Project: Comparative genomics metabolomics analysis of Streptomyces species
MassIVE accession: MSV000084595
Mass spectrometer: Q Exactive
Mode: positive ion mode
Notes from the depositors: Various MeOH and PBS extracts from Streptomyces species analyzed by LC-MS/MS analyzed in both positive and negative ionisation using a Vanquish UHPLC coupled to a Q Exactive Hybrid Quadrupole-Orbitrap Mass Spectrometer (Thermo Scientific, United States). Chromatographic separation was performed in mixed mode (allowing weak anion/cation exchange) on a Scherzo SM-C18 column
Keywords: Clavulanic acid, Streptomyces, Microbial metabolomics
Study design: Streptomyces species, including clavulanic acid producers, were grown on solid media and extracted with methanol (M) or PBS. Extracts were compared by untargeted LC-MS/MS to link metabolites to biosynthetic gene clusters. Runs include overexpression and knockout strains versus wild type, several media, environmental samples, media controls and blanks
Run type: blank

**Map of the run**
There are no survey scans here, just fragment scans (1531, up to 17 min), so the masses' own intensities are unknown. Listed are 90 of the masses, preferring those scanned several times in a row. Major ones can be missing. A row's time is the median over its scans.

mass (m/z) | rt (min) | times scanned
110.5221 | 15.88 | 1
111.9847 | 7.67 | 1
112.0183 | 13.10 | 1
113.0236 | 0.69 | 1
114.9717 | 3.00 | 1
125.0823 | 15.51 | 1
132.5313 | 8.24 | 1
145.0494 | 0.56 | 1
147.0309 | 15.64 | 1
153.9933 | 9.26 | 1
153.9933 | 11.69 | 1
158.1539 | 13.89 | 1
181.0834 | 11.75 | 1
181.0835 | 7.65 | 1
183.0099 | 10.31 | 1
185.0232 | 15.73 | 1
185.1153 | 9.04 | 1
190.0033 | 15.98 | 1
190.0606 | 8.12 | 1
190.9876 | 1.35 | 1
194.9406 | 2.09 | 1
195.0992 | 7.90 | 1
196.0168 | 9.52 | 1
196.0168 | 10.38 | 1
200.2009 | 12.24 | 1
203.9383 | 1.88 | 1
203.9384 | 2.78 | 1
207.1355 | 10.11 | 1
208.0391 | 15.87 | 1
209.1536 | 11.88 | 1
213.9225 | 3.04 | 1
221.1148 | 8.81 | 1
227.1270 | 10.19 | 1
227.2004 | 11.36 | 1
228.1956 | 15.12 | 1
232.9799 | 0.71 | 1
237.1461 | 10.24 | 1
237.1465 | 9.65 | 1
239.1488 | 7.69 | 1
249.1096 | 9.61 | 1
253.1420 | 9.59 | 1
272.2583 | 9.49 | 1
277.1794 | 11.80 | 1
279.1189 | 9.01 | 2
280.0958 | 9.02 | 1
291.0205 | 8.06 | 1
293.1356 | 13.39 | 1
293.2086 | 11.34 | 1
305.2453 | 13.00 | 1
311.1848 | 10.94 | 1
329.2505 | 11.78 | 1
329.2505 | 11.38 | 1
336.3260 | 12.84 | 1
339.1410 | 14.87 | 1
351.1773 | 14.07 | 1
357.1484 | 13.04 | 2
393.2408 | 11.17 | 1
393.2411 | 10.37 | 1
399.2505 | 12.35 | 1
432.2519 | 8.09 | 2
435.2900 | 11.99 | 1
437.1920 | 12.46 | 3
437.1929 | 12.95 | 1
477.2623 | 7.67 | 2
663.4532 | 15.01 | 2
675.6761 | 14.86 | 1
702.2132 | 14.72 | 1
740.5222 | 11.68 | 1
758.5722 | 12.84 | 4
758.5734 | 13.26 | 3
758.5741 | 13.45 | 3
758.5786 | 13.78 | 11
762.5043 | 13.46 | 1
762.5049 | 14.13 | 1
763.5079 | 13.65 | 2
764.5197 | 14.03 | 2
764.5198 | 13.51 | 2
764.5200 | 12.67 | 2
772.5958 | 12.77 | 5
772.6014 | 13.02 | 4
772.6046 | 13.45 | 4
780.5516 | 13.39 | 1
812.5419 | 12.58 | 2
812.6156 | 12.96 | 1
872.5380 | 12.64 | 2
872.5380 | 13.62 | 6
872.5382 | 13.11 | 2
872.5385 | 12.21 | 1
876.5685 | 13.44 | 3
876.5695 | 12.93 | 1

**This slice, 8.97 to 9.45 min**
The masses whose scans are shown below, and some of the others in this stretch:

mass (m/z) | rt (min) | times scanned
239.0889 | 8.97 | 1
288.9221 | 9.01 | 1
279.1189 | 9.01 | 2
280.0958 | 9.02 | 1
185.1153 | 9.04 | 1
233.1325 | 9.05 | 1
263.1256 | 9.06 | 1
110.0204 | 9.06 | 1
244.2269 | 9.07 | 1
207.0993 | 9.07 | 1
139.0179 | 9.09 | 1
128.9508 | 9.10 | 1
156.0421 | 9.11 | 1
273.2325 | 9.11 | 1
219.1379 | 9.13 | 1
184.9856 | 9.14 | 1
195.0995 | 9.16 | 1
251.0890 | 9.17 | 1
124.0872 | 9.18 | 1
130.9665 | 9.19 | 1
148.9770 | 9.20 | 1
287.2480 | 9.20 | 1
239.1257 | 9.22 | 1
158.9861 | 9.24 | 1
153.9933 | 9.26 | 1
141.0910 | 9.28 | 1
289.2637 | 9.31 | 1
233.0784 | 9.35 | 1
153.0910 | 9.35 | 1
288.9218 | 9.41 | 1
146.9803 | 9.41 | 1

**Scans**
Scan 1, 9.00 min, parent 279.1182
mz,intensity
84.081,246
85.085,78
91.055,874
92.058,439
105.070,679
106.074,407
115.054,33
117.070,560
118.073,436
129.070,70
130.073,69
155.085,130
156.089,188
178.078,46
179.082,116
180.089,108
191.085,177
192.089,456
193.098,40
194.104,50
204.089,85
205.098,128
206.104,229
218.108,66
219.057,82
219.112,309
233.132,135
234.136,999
No formula scored well. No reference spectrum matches.

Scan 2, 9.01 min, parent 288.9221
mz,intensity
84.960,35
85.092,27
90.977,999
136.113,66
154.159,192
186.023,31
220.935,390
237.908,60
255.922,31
Likely inorganic or metal-containing ion.

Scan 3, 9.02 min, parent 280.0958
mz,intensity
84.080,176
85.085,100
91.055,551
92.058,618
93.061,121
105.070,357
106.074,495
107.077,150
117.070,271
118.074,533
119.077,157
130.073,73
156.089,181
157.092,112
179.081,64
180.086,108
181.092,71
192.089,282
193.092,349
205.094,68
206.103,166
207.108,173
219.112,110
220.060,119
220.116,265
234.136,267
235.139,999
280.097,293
No formula scored well. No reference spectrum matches.

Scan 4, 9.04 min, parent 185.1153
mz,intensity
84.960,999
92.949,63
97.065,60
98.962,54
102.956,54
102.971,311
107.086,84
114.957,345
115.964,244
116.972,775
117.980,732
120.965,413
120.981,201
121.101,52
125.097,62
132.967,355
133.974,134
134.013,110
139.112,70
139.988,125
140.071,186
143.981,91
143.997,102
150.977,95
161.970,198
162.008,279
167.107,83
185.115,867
No formula scored well. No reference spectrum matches.

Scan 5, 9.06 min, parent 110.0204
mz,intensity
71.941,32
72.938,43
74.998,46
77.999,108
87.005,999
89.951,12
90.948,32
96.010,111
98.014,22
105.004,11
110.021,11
Likely inorganic or metal-containing ion.

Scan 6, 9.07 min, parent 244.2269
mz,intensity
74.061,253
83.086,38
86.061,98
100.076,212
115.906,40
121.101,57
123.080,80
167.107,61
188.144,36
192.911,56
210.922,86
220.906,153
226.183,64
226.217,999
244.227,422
C14H30NO2+; most likely C14H29NO2 as [M+H]+. No structure assigned.
Peak formulas, by exact mass: 74.061 C3H8NO+ | 86.061 C4H8NO+ | 100.076 C5H10NO+ | 121.101 C9H13+ | 123.080 C8H11O+ | 226.217 C14H28NO+ | 244.227 C14H30NO2+ precursor

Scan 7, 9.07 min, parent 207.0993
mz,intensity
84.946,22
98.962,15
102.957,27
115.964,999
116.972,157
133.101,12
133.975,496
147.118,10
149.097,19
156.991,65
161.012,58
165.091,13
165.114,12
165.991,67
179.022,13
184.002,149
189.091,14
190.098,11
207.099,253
Ion formula probably C10H16NaO3+. A better scan would help confirm this. Some main peaks are unassigned, so the spectrum may be mixed.

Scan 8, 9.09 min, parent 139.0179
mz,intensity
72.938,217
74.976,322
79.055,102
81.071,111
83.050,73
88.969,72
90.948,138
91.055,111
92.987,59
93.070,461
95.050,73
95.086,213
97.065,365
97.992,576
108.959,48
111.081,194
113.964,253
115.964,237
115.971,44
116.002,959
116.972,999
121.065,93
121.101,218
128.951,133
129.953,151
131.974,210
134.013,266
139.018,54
No formula scored well. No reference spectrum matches.

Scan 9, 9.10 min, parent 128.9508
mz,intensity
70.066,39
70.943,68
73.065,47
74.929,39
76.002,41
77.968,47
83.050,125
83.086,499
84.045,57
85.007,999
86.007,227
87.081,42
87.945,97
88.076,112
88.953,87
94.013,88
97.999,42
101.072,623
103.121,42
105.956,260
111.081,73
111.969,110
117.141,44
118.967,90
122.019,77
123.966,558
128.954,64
No formula scored well. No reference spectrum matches.

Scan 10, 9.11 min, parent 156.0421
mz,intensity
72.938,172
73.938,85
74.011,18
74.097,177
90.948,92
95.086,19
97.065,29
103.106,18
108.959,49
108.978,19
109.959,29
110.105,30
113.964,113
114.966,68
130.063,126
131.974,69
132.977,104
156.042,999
No formula scored well. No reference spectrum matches.

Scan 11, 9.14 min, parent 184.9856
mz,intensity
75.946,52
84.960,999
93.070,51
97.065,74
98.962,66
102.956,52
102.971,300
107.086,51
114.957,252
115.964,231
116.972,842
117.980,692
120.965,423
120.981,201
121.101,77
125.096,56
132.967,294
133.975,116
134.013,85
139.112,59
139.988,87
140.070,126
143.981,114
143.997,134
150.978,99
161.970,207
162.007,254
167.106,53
Likely inorganic or metal-containing ion.

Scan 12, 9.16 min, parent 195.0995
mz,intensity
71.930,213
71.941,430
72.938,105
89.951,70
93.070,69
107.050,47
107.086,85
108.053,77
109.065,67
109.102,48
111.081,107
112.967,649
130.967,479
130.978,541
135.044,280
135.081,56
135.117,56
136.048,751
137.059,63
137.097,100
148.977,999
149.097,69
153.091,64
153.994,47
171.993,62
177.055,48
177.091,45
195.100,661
Ion formula probably C9H16NaO3+. This spectrum alone may not be enough to confirm it. Some main peaks are unassigned, so the spectrum may be mixed.

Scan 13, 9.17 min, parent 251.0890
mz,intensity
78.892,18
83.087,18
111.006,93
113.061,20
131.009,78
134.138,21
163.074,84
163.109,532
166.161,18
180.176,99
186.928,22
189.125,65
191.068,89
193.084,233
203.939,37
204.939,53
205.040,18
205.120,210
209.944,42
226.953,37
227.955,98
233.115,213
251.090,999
Ion formula probably C11H16NaO5+.
Peak formulas, by exact mass: 111.006 C3H4NaO3+ | 163.074 C8H12NaO2+ | 163.109 C9H16NaO+ | 193.084 C9H14NaO3+ | 251.090 C11H16NaO5+ precursor

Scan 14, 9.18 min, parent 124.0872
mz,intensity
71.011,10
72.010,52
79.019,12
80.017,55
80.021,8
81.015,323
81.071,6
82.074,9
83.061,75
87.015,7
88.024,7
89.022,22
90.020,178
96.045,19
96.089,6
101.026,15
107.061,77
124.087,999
Ion formula probably C6H10N3+.

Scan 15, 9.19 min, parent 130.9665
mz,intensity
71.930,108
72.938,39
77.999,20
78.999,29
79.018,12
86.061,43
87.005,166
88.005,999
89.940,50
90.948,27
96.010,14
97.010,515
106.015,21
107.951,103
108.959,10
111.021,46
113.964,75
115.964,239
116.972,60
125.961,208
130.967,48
Likely iron adduct ion: FeC2H5NO2+. A better scan would help confirm this.

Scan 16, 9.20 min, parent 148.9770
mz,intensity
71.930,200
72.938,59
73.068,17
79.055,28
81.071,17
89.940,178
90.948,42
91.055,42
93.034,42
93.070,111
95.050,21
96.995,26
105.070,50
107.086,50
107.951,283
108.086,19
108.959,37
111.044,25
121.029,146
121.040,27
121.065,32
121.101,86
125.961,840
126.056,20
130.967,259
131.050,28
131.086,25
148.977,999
Likely iron adduct ion: FeC2H7NO3+.

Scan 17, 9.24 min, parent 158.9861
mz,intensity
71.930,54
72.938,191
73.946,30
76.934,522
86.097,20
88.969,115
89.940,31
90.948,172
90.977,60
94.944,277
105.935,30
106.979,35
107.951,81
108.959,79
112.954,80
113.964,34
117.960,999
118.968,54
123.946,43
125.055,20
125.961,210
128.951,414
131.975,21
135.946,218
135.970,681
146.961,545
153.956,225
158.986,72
Likely inorganic or metal-containing ion.

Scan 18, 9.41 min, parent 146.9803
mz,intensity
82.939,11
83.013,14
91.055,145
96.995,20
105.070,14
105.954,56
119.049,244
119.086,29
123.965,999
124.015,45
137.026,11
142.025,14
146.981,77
No formula scored well. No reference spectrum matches.

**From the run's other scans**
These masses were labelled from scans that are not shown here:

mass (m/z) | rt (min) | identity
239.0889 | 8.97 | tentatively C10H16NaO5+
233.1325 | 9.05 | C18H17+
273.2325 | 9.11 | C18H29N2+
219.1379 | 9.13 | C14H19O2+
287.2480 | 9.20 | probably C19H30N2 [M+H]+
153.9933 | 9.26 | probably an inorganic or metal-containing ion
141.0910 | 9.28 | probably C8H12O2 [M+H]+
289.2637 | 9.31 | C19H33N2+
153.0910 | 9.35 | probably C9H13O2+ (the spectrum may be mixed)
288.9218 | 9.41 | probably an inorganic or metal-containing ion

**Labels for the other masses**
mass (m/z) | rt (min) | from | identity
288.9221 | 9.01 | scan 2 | probably an inorganic or metal-containing ion
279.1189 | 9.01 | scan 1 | unassigned
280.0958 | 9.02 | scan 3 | unassigned
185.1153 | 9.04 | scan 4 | unassigned
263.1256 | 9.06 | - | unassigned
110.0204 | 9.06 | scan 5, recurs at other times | probably an inorganic or metal-containing ion (perhaps background, or a peak's tail)
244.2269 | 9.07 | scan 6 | probably C14H29NO2 [M+H]+
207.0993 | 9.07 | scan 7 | tentatively C10H16NaO3+ (the spectrum may be mixed)
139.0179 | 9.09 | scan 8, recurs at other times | unassigned (perhaps background, or a peak's tail)
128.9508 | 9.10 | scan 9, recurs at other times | unassigned (perhaps background, or a peak's tail)
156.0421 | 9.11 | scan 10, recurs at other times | unassigned (perhaps background, or a peak's tail)
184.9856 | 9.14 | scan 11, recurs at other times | probably an inorganic or metal-containing ion (perhaps background, or a peak's tail)
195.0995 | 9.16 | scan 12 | tentatively C9H16NaO3+ (the spectrum may be mixed)
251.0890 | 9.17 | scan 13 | tentatively C11H16NaO5+
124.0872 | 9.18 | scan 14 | tentatively C6H10N3+
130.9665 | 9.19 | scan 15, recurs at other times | probably an iron adduct ion (perhaps background, or a peak's tail)
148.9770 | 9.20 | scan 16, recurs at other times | probably an iron adduct ion (perhaps background, or a peak's tail)
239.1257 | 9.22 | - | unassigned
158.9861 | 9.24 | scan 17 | probably an inorganic or metal-containing ion
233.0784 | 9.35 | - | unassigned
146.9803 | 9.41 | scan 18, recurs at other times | unassigned (perhaps background, or a peak's tail)